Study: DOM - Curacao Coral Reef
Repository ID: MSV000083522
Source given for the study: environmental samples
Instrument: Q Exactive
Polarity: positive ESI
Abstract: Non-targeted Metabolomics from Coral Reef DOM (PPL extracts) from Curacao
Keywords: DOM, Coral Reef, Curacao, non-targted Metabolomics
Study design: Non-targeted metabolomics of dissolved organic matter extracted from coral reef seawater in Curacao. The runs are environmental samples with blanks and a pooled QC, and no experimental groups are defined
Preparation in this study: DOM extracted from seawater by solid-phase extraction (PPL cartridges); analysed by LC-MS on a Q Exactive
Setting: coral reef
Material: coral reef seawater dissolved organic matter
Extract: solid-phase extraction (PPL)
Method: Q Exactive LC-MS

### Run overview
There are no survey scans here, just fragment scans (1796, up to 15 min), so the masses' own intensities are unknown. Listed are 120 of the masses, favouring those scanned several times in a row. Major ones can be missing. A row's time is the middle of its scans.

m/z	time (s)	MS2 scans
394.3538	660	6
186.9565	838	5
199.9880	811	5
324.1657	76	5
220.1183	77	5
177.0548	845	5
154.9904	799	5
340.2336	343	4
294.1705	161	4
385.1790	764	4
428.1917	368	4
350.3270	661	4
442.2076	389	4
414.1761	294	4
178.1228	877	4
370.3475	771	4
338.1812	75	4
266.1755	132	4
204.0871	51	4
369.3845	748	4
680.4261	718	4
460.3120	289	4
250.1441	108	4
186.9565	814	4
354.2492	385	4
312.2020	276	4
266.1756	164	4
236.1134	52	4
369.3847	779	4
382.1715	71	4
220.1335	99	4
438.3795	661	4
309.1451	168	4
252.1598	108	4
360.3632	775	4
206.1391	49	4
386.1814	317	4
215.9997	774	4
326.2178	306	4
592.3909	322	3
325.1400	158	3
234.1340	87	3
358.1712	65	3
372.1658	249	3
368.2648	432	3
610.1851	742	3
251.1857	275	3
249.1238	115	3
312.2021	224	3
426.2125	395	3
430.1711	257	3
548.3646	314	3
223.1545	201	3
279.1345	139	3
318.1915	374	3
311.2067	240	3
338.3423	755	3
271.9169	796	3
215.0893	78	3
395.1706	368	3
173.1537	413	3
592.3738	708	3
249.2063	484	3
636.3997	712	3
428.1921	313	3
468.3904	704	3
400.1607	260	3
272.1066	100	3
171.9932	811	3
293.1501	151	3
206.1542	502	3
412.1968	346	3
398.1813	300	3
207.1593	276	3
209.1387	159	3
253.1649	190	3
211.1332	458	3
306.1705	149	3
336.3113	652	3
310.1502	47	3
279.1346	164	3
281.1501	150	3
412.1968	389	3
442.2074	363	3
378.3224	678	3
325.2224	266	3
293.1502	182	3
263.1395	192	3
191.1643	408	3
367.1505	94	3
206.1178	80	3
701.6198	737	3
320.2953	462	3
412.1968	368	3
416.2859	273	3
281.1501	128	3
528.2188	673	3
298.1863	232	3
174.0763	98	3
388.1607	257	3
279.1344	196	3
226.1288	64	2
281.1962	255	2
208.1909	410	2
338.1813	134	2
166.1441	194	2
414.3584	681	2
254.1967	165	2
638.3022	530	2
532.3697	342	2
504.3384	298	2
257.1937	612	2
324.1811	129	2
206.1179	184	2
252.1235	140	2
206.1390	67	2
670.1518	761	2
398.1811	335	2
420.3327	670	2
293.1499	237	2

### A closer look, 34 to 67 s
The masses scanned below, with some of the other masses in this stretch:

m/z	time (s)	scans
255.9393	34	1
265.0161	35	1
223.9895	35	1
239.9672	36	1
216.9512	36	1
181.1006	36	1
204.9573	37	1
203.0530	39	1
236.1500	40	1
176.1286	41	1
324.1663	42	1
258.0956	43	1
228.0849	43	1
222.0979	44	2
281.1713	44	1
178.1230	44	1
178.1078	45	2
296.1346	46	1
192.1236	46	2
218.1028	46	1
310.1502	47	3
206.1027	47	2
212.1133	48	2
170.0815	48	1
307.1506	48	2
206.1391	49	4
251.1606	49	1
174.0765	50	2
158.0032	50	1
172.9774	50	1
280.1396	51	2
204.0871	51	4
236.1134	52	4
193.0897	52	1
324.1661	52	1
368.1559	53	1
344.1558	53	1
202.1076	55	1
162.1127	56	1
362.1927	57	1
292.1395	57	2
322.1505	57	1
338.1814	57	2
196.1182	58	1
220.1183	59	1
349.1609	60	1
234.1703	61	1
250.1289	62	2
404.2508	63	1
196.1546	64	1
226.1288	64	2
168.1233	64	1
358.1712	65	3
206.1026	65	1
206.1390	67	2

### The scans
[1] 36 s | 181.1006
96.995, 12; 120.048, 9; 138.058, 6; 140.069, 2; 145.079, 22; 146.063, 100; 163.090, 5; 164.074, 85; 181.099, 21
Likely formula C6H16N2O2S ([M+H]+, ion C6H17N2O2S+).
Assigned peaks:
- m/z 120.048 C4H10NOS+ (loss of C2H7NO)
- m/z 138.058 C4H12NO2S+ (loss of C2H5N)
- m/z 145.079 C6H13N2S+ (loss of 2 H2O)
- m/z 146.063 C6H12NOS+ (loss of H2O + NH3)
- m/z 163.090 C6H15N2OS+ (loss of H2O)
- m/z 164.074 C6H14NO2S+ (loss of NH3)
- m/z 181.099 C6H17N2O2S+ (precursor)

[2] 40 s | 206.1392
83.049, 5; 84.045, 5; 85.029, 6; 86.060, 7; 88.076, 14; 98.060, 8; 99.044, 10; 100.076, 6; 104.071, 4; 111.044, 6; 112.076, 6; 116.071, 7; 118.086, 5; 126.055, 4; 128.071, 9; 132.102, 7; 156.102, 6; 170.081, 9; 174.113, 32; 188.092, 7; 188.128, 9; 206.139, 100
The ion is C9H20NO4+.
Assigned peaks:
- m/z 83.049 C5H7O+
- m/z 84.045 C4H6NO+
- m/z 85.029 C4H5O2+
- m/z 86.060 C4H8NO+
- m/z 88.076 C4H10NO+
- m/z 98.060 C5H8NO+
- m/z 99.044 C5H7O2+
- m/z 100.076 C5H10NO+
- m/z 104.071 C4H10NO2+
- m/z 111.044 C6H7O2+
- m/z 112.076 C6H10NO+
- m/z 116.071 C5H10NO2+ (loss of C4H10O2)
- m/z 118.086 C5H12NO2+ (loss of C4H8O2)
- m/z 126.055 C6H8NO2+
- m/z 128.071 C6H10NO2+
- m/z 132.102 C6H14NO2+ (loss of C3H6O2)
- m/z 156.102 C8H14NO2+
- m/z 174.113 C8H16NO3+ (loss of CH4O)
- m/z 188.128 C9H18NO3+ (loss of H2O)
- m/z 206.139 C9H20NO4+ (precursor)

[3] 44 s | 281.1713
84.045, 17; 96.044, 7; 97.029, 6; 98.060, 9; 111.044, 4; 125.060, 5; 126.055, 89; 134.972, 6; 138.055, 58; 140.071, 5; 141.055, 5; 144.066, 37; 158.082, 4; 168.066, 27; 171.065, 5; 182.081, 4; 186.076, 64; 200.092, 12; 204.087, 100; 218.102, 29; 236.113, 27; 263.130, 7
Likely formula C11H21NO6 ([M+NH4]+, ion C11H25N2O6+).
Possible structures for C11H21NO6 [M+NH4]+ (probability):
- 41% CC(=O)NC1C(OC(C)C)OC(CO)C(O)C1O
- 26% CCCOC1OC(CO)C(O)C(O)C1NC(C)=O
- 33% something else
Assigned peaks:
- m/z 84.045 C4H6NO+
- m/z 96.044 C5H6NO+
- m/z 97.029 C5H5O2+
- m/z 98.060 C5H8NO+
- m/z 125.060 C7H9O2+
- m/z 126.055 C6H8NO2+
- m/z 138.055 C7H8NO2+
- m/z 140.071 C7H10NO2+
- m/z 141.055 C7H9O3+
- m/z 144.066 C6H10NO3+
- m/z 168.066 C8H10NO3+
- m/z 171.065 C8H11O4+
- m/z 182.081 C9H12NO3+
- m/z 186.076 C8H12NO4+
- m/z 200.092 C9H14NO4+
- m/z 204.087 C8H14NO5+
- m/z 218.102 C9H16NO5+
- m/z 236.113 C9H18NO6+ (loss of C2H7N)

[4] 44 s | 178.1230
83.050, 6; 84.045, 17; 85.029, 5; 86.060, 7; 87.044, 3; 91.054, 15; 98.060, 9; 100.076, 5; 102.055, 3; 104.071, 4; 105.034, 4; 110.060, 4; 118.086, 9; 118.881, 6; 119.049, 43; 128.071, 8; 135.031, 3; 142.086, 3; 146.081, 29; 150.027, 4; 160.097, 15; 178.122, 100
The ion is C11H16NO+.
Assigned peaks:
- m/z 83.050 C5H7O+ (loss of C6H9N)
- m/z 84.045 C4H6NO+ (loss of C7H10)
- m/z 86.060 C4H8NO+ (loss of C7H8)
- m/z 91.054 C7H7+ (loss of C4H9NO)
- m/z 98.060 C5H8NO+ (loss of C6H8)
- m/z 100.076 C5H10NO+ (loss of C6H6)
- m/z 105.034 C7H5O+ (loss of C4H11N)
- m/z 110.060 C6H8NO+ (loss of C5H8)
- m/z 119.049 C8H7O+ (loss of C3H9N)
- m/z 178.122 C11H16NO+ (precursor)

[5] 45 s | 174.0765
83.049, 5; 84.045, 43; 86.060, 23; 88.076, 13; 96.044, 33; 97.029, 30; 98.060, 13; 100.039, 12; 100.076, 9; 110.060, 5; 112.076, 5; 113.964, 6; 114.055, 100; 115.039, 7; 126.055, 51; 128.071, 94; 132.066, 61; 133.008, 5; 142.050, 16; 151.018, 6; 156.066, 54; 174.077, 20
Likely formula C7H11NO4 ([M+H]+, ion C7H12NO4+).
Assigned peaks:
- m/z 83.049 C5H7O+ (loss of C2H5NO3)
- m/z 84.045 C4H6NO+ (loss of C3H6O3)
- m/z 86.060 C4H8NO+ (loss of C3H4O3)
- m/z 88.076 C4H10NO+ (loss of C3H2O3)
- m/z 96.044 C5H6NO+ (loss of C2H6O3)
- m/z 97.029 C5H5O2+ (loss of C2H7NO2)
- m/z 98.060 C5H8NO+ (loss of C2H4O3)
- m/z 100.039 C4H6NO2+ (loss of C3H6O2)
- m/z 100.076 C5H10NO+ (loss of C2H2O3)
- m/z 110.060 C6H8NO+ (loss of CH2O2 + H2O)
- m/z 112.076 C6H10NO+ (loss of CH2O3)
- m/z 114.055 C5H8NO2+ (loss of C2H4O2)
- m/z 115.039 C5H7O3+ (loss of C2H5NO)
- m/z 126.055 C6H8NO2+ (loss of CH4O2)
- m/z 128.071 C6H10NO2+ (loss of CH2O2)
- m/z 132.066 C5H10NO3+ (loss of C2H2O)
- m/z 142.050 C6H8NO3+ (loss of CH4O)
- m/z 156.066 C7H10NO3+ (loss of H2O)
- m/z 174.077 C7H12NO4+ (precursor)

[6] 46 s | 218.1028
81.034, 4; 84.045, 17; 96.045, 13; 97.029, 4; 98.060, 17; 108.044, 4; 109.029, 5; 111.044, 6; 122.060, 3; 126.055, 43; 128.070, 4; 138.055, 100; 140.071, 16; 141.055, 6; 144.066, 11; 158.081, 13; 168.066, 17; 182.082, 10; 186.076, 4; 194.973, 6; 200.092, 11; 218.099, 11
The ion is C9H16NO5+.
Assigned peaks:
- m/z 84.045 C4H6NO+
- m/z 96.045 C5H6NO+
- m/z 98.060 C5H8NO+
- m/z 108.044 C6H6NO+
- m/z 109.029 C6H5O2+
- m/z 111.044 C6H7O2+
- m/z 126.055 C6H8NO2+ (loss of C3H8O3)
- m/z 138.055 C7H8NO2+
- m/z 140.071 C7H10NO2+ (loss of C2H6O3)
- m/z 141.055 C7H9O3+ (loss of C2H7NO2)
- m/z 144.066 C6H10NO3+ (loss of C3H6O2)
- m/z 158.081 C7H12NO3+ (loss of C2H4O2)
- m/z 168.066 C8H10NO3+
- m/z 182.082 C9H12NO3+ (loss of 2 H2O)
- m/z 186.076 C8H12NO4+ (loss of CH4O)
- m/z 200.092 C9H14NO4+ (loss of H2O)

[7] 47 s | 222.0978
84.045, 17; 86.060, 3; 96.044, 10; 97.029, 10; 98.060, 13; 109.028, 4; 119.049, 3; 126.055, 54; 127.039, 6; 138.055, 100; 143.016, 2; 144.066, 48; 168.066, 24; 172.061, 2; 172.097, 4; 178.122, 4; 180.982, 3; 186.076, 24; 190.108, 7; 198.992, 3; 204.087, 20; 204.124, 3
[M+H]+, C8H15NO6, CC(=O)NC1C(O)OC(CO)C(O)C1O, N-acetylglucosamine [level 2] Could also be N-Acetyl-D-Mannosamine (CC(O)=NC(C=O)C(O)C(O)C(O)CO).
Assigned peaks:
- m/z 84.045 C4H6NO+
- m/z 96.044 C5H6NO+
- m/z 97.029 C5H5O2+
- m/z 98.060 C5H8NO+
- m/z 109.028 C6H5O2+
- m/z 126.055 C6H8NO2+
- m/z 127.039 C6H7O3+
- m/z 138.055 C7H8NO2+
- m/z 144.066 C6H10NO3+ (loss of C2H6O3)
- m/z 168.066 C8H10NO3+ (loss of 3 H2O)
- m/z 186.076 C8H12NO4+ (loss of 2 H2O)
- m/z 204.087 C8H14NO5+ (loss of H2O)

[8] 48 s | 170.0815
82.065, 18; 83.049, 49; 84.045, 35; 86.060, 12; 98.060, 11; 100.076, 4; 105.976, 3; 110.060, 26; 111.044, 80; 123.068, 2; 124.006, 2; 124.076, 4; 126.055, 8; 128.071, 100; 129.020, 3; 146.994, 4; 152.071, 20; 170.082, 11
The ion is C8H12NO3+.
Assigned peaks:
- m/z 82.065 C5H8N+ (loss of C3H4O3)
- m/z 83.049 C5H7O+ (loss of C3H5NO2)
- m/z 84.045 C4H6NO+ (loss of C4H6O2)
- m/z 86.060 C4H8NO+ (loss of C4H4O2)
- m/z 98.060 C5H8NO+ (loss of C3H4O2)
- m/z 100.076 C5H10NO+ (loss of C3H2O2)
- m/z 110.060 C6H8NO+ (loss of C2H4O2)
- m/z 111.044 C6H7O2+ (loss of C2H5NO)
- m/z 124.076 C7H10NO+ (loss of CH2O2)
- m/z 126.055 C6H8NO2+ (loss of C2H4O)
- m/z 128.071 C6H10NO2+ (loss of C2H2O)
- m/z 152.071 C8H10NO2+ (loss of H2O)
- m/z 170.082 C8H12NO3+ (precursor)

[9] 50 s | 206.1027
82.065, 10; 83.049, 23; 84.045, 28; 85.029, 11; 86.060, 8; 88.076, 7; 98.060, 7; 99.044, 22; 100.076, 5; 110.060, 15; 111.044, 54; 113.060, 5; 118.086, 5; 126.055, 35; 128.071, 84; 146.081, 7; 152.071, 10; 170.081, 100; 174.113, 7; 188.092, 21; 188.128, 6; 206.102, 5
The ion is C8H16NO5+.
Assigned peaks:
- m/z 82.065 C5H8N+
- m/z 83.049 C5H7O+
- m/z 84.045 C4H6NO+
- m/z 85.029 C4H5O2+
- m/z 86.060 C4H8NO+
- m/z 88.076 C4H10NO+
- m/z 98.060 C5H8NO+
- m/z 99.044 C5H7O2+
- m/z 100.076 C5H10NO+
- m/z 110.060 C6H8NO+
- m/z 111.044 C6H7O2+
- m/z 113.060 C6H9O2+ (loss of C2H7NO3)
- m/z 118.086 C5H12NO2+ (loss of C3H4O3)
- m/z 126.055 C6H8NO2+
- m/z 128.071 C6H10NO2+ (loss of C2H6O3)
- m/z 146.081 C6H12NO3+ (loss of C2H4O2)
- m/z 152.071 C8H10NO2+ (loss of 3 H2O)
- m/z 170.081 C8H12NO3+ (loss of 2 H2O)
- m/z 188.092 C8H14NO4+ (loss of H2O)
- m/z 206.102 C8H16NO5+ (precursor)

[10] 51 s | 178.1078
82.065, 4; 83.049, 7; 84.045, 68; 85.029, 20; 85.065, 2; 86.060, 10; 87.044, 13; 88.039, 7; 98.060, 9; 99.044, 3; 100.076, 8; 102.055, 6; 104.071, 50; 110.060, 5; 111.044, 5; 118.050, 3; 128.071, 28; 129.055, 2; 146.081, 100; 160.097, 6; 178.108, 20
Likely formula C7H15NO4 ([M+H]+, ion C7H16NO4+).
Assigned peaks:
- m/z 83.049 C5H7O+
- m/z 84.045 C4H6NO+
- m/z 85.029 C4H5O2+
- m/z 86.060 C4H8NO+ (loss of C3H8O3)
- m/z 87.044 C4H7O2+ (loss of C3H9NO2)
- m/z 88.039 C3H6NO2+ (loss of C4H10O2)
- m/z 98.060 C5H8NO+
- m/z 100.076 C5H10NO+ (loss of C2H6O3)
- m/z 102.055 C4H8NO2+ (loss of C3H8O2)
- m/z 104.071 C4H10NO2+ (loss of C3H6O2)
- m/z 110.060 C6H8NO+
- m/z 111.044 C6H7O2+
- m/z 128.071 C6H10NO2+
- m/z 146.081 C6H12NO3+ (loss of CH4O)
- m/z 160.097 C7H14NO3+ (loss of H2O)
- m/z 178.108 C7H16NO4+ (precursor)

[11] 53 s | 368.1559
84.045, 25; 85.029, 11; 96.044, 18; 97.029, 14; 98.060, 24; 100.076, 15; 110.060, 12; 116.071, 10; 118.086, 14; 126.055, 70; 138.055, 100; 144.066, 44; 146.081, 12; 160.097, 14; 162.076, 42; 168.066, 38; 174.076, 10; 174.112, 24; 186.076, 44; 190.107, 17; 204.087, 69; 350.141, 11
Likely formula C14H25NO10 ([M+H]+, ion C14H26NO10+).
Assigned peaks:
- m/z 84.045 C4H6NO+
- m/z 85.029 C4H5O2+
- m/z 96.044 C5H6NO+
- m/z 97.029 C5H5O2+
- m/z 98.060 C5H8NO+
- m/z 100.076 C5H10NO+
- m/z 110.060 C6H8NO+
- m/z 116.071 C5H10NO2+
- m/z 118.086 C5H12NO2+
- m/z 126.055 C6H8NO2+
- m/z 138.055 C7H8NO2+
- m/z 144.066 C6H10NO3+
- m/z 146.081 C6H12NO3+
- m/z 160.097 C7H14NO3+
- m/z 162.076 C6H12NO4+
- m/z 168.066 C8H10NO3+
- m/z 174.076 C7H12NO4+
- m/z 174.112 C8H16NO3+
- m/z 186.076 C8H12NO4+
- m/z 190.107 C8H16NO4+
- m/z 204.087 C8H14NO5+

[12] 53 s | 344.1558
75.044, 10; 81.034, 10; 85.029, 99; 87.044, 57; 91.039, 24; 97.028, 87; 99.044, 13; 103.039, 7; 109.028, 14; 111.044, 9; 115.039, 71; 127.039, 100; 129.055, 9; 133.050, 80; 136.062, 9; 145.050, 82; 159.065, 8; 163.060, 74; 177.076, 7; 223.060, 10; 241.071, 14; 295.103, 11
Likely formula C12H22O10 ([M+NH4]+, ion C12H26NO10+).
Assigned peaks:
- m/z 75.044 C3H7O2+
- m/z 81.034 C5H5O+
- m/z 85.029 C4H5O2+
- m/z 87.044 C4H7O2+
- m/z 91.039 C3H7O3+
- m/z 97.028 C5H5O2+
- m/z 99.044 C5H7O2+
- m/z 103.039 C4H7O3+
- m/z 109.028 C6H5O2+
- m/z 111.044 C6H7O2+
- m/z 115.039 C5H7O3+
- m/z 127.039 C6H7O3+
- m/z 129.055 C6H9O3+
- m/z 133.050 C5H9O4+
- m/z 145.050 C6H9O4+
- m/z 159.065 C7H11O4+
- m/z 163.060 C6H11O5+
- m/z 177.076 C7H13O5+
- m/z 241.071 C11H13O6+
- m/z 295.103 C11H19O9+

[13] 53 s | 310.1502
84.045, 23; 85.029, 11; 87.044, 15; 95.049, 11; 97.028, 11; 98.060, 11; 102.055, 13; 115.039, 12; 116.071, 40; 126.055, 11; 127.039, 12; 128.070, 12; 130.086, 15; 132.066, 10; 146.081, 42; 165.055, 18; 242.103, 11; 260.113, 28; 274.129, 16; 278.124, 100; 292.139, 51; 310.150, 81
The ion is C12H24NO8+.
Assigned peaks:
- m/z 84.045 C4H6NO+
- m/z 85.029 C4H5O2+
- m/z 87.044 C4H7O2+
- m/z 95.049 C6H7O+
- m/z 97.028 C5H5O2+
- m/z 98.060 C5H8NO+
- m/z 102.055 C4H8NO2+
- m/z 115.039 C5H7O3+
- m/z 116.071 C5H10NO2+
- m/z 126.055 C6H8NO2+
- m/z 127.039 C6H7O3+
- m/z 128.070 C6H10NO2+
- m/z 130.086 C6H12NO2+
- m/z 132.066 C5H10NO3+
- m/z 146.081 C6H12NO3+
- m/z 165.055 C9H9O3+
- m/z 242.103 C11H16NO5+
- m/z 260.113 C11H18NO6+
- m/z 274.129 C12H20NO6+ (loss of 2 H2O)
- m/z 278.124 C11H20NO7+ (loss of CH4O)
- m/z 292.139 C12H22NO7+ (loss of H2O)
- m/z 310.150 C12H24NO8+ (precursor)

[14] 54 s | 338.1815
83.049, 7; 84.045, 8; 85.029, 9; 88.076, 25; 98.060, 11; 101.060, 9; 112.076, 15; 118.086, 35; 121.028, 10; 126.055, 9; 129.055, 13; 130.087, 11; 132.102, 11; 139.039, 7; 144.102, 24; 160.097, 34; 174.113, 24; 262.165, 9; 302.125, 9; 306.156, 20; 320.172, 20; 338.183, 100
The ion is C14H28NO8+.
Assigned peaks:
- m/z 83.049 C5H7O+
- m/z 84.045 C4H6NO+
- m/z 85.029 C4H5O2+
- m/z 88.076 C4H10NO+
- m/z 98.060 C5H8NO+
- m/z 101.060 C5H9O2+
- m/z 112.076 C6H10NO+
- m/z 118.086 C5H12NO2+
- m/z 121.028 C7H5O2+
- m/z 126.055 C6H8NO2+
- m/z 129.055 C6H9O3+
- m/z 130.087 C6H12NO2+
- m/z 132.102 C6H14NO2+
- m/z 139.039 C7H7O3+
- m/z 144.102 C7H14NO2+
- m/z 160.097 C7H14NO3+
- m/z 174.113 C8H16NO3+
- m/z 262.165 C12H24NO5+ (loss of C2H4O3)
- m/z 306.156 C13H24NO7+ (loss of CH4O)
- m/z 338.183 C14H28NO8+ (precursor)

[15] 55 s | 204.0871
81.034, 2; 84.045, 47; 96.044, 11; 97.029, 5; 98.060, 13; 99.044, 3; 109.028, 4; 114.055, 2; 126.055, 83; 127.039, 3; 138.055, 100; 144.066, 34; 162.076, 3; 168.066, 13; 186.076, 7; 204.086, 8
The ion is C8H14NO5+. May be an in-source fragment.
Assigned peaks:
- m/z 84.045 C4H6NO+
- m/z 96.044 C5H6NO+
- m/z 97.029 C5H5O2+
- m/z 98.060 C5H8NO+
- m/z 126.055 C6H8NO2+ (loss of C2H6O3)
- m/z 138.055 C7H8NO2+
- m/z 144.066 C6H10NO3+ (loss of C2H4O2)
- m/z 168.066 C8H10NO3+ (loss of 2 H2O)
- m/z 186.076 C8H12NO4+ (loss of H2O)
- m/z 204.086 C8H14NO5+ (precursor)

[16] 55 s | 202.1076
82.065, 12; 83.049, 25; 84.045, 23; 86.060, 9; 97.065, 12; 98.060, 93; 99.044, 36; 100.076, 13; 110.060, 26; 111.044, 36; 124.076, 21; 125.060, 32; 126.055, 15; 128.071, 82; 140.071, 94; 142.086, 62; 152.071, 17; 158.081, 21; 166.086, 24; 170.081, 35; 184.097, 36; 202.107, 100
The ion is C9H16NO4+.
Assigned peaks:
- m/z 82.065 C5H8N+
- m/z 83.049 C5H7O+
- m/z 84.045 C4H6NO+
- m/z 86.060 C4H8NO+
- m/z 97.065 C6H9O+
- m/z 98.060 C5H8NO+
- m/z 99.044 C5H7O2+
- m/z 100.076 C5H10NO+
- m/z 110.060 C6H8NO+ (loss of C3H8O3)
- m/z 111.044 C6H7O2+ (loss of C3H9NO2)
- m/z 124.076 C7H10NO+ (loss of C2H6O3)
- m/z 125.060 C7H9O2+ (loss of C2H7NO2)
- m/z 126.055 C6H8NO2+ (loss of C3H8O2)
- m/z 128.071 C6H10NO2+ (loss of C3H6O2)
- m/z 140.071 C7H10NO2+ (loss of C2H6O2)
- m/z 142.086 C7H12NO2+ (loss of C2H4O2)
- m/z 152.071 C8H10NO2+
- m/z 158.081 C7H12NO3+ (loss of C2H4O)
- m/z 166.086 C9H12NO2+ (loss of 2 H2O)
- m/z 170.081 C8H12NO3+ (loss of CH4O)
- m/z 184.097 C9H14NO3+ (loss of H2O)
- m/z 202.107 C9H16NO4+ (precursor)

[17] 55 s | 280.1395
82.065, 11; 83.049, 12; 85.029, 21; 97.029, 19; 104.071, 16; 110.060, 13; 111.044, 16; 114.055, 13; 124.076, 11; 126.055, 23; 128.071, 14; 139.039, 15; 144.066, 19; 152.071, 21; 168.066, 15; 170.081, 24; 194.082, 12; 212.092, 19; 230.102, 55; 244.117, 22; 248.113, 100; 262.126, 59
Likely formula C11H21NO7 ([M+H]+, ion C11H22NO7+). Class: Organooxygen compounds.
Assigned peaks:
- m/z 82.065 C5H8N+
- m/z 83.049 C5H7O+
- m/z 85.029 C4H5O2+
- m/z 97.029 C5H5O2+
- m/z 104.071 C4H10NO2+
- m/z 110.060 C6H8NO+
- m/z 111.044 C6H7O2+
- m/z 114.055 C5H8NO2+
- m/z 124.076 C7H10NO+
- m/z 126.055 C6H8NO2+
- m/z 128.071 C6H10NO2+
- m/z 139.039 C7H7O3+
- m/z 144.066 C6H10NO3+
- m/z 152.071 C8H10NO2+
- m/z 168.066 C8H10NO3+
- m/z 170.081 C8H12NO3+
- m/z 194.082 C10H12NO3+
- m/z 212.092 C10H14NO4+
- m/z 230.102 C10H16NO5+
- m/z 248.113 C10H18NO6+ (loss of CH4O)

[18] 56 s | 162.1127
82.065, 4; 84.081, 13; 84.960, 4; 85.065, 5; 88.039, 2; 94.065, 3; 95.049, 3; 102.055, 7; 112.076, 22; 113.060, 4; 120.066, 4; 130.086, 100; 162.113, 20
The ion is C7H16NO3+.
Assigned peaks:
- m/z 84.081 C5H10N+ (loss of C2H6O3)
- m/z 85.065 C5H9O+ (loss of C2H7NO2)
- m/z 102.055 C4H8NO2+ (loss of C3H8O)
- m/z 112.076 C6H10NO+
- m/z 113.060 C6H9O2+
- m/z 120.066 C4H10NO3+ (loss of C3H6)
- m/z 130.086 C6H12NO2+ (loss of CH4O)
- m/z 162.113 C7H16NO3+ (precursor)

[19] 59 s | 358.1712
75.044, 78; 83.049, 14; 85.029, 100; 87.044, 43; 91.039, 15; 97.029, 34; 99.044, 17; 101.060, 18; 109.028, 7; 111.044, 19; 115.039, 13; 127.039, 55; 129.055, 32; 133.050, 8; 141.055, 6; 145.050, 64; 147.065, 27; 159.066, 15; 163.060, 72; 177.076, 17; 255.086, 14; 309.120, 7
Likely formula C13H24O10 ([M+NH4]+, ion C13H28NO10+). Class: Organooxygen compounds.
Assigned peaks:
- m/z 75.044 C3H7O2+
- m/z 83.049 C5H7O+
- m/z 85.029 C4H5O2+
- m/z 87.044 C4H7O2+
- m/z 91.039 C3H7O3+
- m/z 97.029 C5H5O2+
- m/z 99.044 C5H7O2+
- m/z 101.060 C5H9O2+
- m/z 109.028 C6H5O2+
- m/z 111.044 C6H7O2+
- m/z 115.039 C5H7O3+
- m/z 127.039 C6H7O3+
- m/z 129.055 C6H9O3+
- m/z 133.050 C5H9O4+
- m/z 141.055 C7H9O3+
- m/z 145.050 C6H9O4+
- m/z 147.065 C6H11O4+
- m/z 159.066 C7H11O4+
- m/z 163.060 C6H11O5+
- m/z 177.076 C7H13O5+
- m/z 255.086 C12H15O6+

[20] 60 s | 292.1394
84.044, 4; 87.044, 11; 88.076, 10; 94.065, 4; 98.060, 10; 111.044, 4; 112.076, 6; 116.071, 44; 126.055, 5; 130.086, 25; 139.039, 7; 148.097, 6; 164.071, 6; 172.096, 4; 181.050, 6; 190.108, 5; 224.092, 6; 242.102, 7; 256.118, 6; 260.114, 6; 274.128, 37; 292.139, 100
The ion is C12H22NO7+.
Assigned peaks:
- m/z 84.044 C4H6NO+
- m/z 87.044 C4H7O2+
- m/z 88.076 C4H10NO+
- m/z 94.065 C6H8N+
- m/z 98.060 C5H8NO+
- m/z 111.044 C6H7O2+
- m/z 112.076 C6H10NO+
- m/z 116.071 C5H10NO2+
- m/z 126.055 C6H8NO2+
- m/z 130.086 C6H12NO2+
- m/z 139.039 C7H7O3+
- m/z 148.097 C6H14NO3+
- m/z 164.071 C9H10NO2+
- m/z 172.096 C8H14NO3+
- m/z 181.050 C9H9O4+
- m/z 190.108 C8H16NO4+
- m/z 224.092 C11H14NO4+
- m/z 242.102 C11H16NO5+
- m/z 256.118 C12H18NO5+ (loss of 2 H2O)
- m/z 260.114 C11H18NO6+ (loss of CH4O)
- m/z 274.128 C12H20NO6+ (loss of H2O)
- m/z 292.139 C12H22NO7+ (precursor)

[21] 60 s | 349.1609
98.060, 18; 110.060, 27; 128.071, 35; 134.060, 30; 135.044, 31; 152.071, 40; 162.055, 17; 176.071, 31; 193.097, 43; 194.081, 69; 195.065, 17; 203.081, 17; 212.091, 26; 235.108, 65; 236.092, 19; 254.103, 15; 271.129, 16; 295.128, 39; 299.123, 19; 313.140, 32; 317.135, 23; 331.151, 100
Likely formula C14H24N2O8 ([M+H]+, ion C14H25N2O8+).
Assigned peaks:
- m/z 98.060 C5H8NO+
- m/z 110.060 C6H8NO+
- m/z 128.071 C6H10NO2+
- m/z 134.060 C8H8NO+
- m/z 135.044 C8H7O2+
- m/z 152.071 C8H10NO2+
- m/z 162.055 C9H8NO2+
- m/z 176.071 C10H10NO2+
- m/z 203.081 C11H11N2O2+
- m/z 212.091 C10H14NO4+
- m/z 235.108 C12H15N2O3+
- m/z 236.092 C12H14NO4+
- m/z 254.103 C12H16NO5+
- m/z 271.129 C12H19N2O5+ (loss of C2H6O3)
- m/z 295.128 C14H19N2O5+ (loss of 3 H2O)
- m/z 313.140 C14H21N2O6+ (loss of 2 H2O)
- m/z 317.135 C13H21N2O7+ (loss of CH4O)
- m/z 331.151 C14H23N2O7+ (loss of H2O)

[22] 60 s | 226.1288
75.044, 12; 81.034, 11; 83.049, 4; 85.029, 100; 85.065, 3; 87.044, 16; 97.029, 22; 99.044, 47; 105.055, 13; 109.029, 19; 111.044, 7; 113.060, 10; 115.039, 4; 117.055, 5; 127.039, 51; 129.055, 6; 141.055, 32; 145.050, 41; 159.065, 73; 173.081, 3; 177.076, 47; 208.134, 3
Likely formula C8H16O6 ([M+NH4]+, ion C8H20NO6+).
Assigned peaks:
- m/z 75.044 C3H7O2+
- m/z 81.034 C5H5O+
- m/z 83.049 C5H7O+
- m/z 85.029 C4H5O2+
- m/z 87.044 C4H7O2+
- m/z 97.029 C5H5O2+
- m/z 99.044 C5H7O2+
- m/z 105.055 C4H9O3+
- m/z 109.029 C6H5O2+
- m/z 111.044 C6H7O2+
- m/z 113.060 C6H9O2+
- m/z 115.039 C5H7O3+
- m/z 117.055 C5H9O3+
- m/z 127.039 C6H7O3+
- m/z 129.055 C6H9O3+
- m/z 141.055 C7H9O3+
- m/z 145.050 C6H9O4+
- m/z 159.065 C7H11O4+
- m/z 177.076 C7H13O5+

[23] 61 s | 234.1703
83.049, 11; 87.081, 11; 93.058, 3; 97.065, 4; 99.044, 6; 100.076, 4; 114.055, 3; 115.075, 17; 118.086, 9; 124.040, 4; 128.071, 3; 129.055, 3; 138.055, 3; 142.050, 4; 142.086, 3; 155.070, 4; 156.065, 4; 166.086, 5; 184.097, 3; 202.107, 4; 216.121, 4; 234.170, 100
Ion formula probably C11H24NO4+.
Assigned peaks:
- m/z 83.049 C5H7O+
- m/z 87.081 C5H11O+
- m/z 93.058 C6H7N+•
- m/z 97.065 C6H9O+
- m/z 99.044 C5H7O2+
- m/z 100.076 C5H10NO+
- m/z 114.055 C5H8NO2+
- m/z 115.075 C6H11O2+
- m/z 118.086 C5H12NO2+
- m/z 128.071 C6H10NO2+
- m/z 234.170 C11H24NO4+ (precursor)

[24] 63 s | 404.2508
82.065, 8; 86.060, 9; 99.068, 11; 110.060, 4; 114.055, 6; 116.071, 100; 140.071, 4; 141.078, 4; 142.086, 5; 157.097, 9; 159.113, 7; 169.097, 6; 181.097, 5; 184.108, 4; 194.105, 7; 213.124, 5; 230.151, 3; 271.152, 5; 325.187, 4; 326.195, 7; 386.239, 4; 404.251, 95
Candidate ion formulas, none certain: C17H34N5O6+, score 0.83. Top candidate: [M+H]+ of C17H33N5O6. If C17H34N5O6+: peaks explained: 325.187 C15H25N4O4+, 213.124 C10H17N2O3+, 181.097 C9H13N2O2+, 169.097 C8H13N2O2+, 159.113 C7H15N2O2+, 157.097 C7H13N2O2+, 142.086 C7H12NO2+, 116.071 C5H10NO2+, 114.055 C5H8NO2+, 86.060 C4H8NO+, 82.065 C5H8N+.

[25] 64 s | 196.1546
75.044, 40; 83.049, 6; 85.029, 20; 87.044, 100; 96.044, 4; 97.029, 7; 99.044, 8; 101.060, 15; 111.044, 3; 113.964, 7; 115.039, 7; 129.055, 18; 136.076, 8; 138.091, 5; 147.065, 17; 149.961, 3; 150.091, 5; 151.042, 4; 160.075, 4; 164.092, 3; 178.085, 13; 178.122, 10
Likely formula C8H18O4 ([M+NH4]+, ion C8H22NO4+).
Assigned peaks:
- m/z 75.044 C3H7O2+
- m/z 83.049 C5H7O+
- m/z 85.029 C4H5O2+
- m/z 87.044 C4H7O2+
- m/z 99.044 C5H7O2+
- m/z 101.060 C5H9O2+

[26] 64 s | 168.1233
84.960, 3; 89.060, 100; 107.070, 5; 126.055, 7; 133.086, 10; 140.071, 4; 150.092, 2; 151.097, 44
[M+NH4]+ of C6H14O4, probably Triethylene glycol, OCCOCCOCCO.
Possible structures for C6H14O4 [M+NH4]+ (probability):
- 81% Triethylene glycol, OCCOCCOCCO
- 19% something else
Assigned peaks:
- m/z 89.060 C4H9O2+
- m/z 107.070 C4H11O3+ (loss of C2H7NO)
- m/z 133.086 C6H13O3+ (loss of H2O + NH3)
- m/z 151.097 C6H15O4+ (loss of NH3)

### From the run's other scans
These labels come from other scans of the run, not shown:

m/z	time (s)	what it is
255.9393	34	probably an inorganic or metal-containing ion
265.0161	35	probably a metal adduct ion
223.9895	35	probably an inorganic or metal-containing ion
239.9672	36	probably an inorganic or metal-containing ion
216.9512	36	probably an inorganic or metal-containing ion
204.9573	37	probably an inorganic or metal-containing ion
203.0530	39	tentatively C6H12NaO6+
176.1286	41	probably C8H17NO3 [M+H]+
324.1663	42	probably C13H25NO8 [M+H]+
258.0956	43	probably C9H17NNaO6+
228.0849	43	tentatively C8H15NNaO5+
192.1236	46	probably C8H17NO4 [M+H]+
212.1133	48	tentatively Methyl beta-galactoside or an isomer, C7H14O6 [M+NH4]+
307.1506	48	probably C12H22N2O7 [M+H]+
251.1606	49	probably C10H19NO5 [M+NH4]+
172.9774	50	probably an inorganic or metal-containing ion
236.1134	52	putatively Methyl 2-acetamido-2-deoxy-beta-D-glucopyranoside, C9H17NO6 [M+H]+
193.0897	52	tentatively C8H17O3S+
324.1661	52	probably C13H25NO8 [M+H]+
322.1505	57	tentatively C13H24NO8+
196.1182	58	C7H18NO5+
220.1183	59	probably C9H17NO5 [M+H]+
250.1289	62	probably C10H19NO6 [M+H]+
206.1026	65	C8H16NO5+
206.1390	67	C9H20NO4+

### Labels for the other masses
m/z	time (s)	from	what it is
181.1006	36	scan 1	probably C6H16N2O2S [M+H]+
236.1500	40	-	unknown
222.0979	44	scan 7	putatively N-acetylglucosamine or an isomer, C8H15NO6 [M+H]+
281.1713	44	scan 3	probably C11H21NO6 [M+NH4]+
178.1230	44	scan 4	C11H16NO+
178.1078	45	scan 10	probably C7H15NO4 [M+H]+
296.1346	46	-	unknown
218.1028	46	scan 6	C9H16NO5+
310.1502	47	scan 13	C12H24NO8+
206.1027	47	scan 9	C8H16NO5+
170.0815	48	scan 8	C8H12NO3+
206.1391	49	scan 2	C9H20NO4+
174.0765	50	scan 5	probably C7H11NO4 [M+H]+
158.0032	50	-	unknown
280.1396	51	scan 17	probably C11H21NO7 [M+H]+
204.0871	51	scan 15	C8H14NO5+
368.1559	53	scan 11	probably C14H25NO10 [M+H]+
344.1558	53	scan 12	probably C12H22O10 [M+NH4]+
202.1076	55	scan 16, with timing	probably [M+H-H2O]+ of the molecule that gives 220.1183 (C9H17NO5)
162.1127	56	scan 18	C7H16NO3+
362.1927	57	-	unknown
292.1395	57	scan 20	C12H22NO7+
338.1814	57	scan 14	C14H28NO8+
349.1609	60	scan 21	probably C14H24N2O8 [M+H]+
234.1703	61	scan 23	tentatively C11H24NO4+
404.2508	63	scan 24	unknown
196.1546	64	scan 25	probably C8H18O4 [M+NH4]+
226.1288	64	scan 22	probably C8H16O6 [M+NH4]+
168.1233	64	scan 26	likely Triethylene glycol, C6H14O4 [M+NH4]+, usually a lab contaminant
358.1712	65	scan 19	probably C13H24O10 [M+NH4]+

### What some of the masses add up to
- At 59 s, 2 masses probably come from one molecule, C9H17NO5: 220.1183 [M+H]+ and 202.1076 [M+H-H2O]+.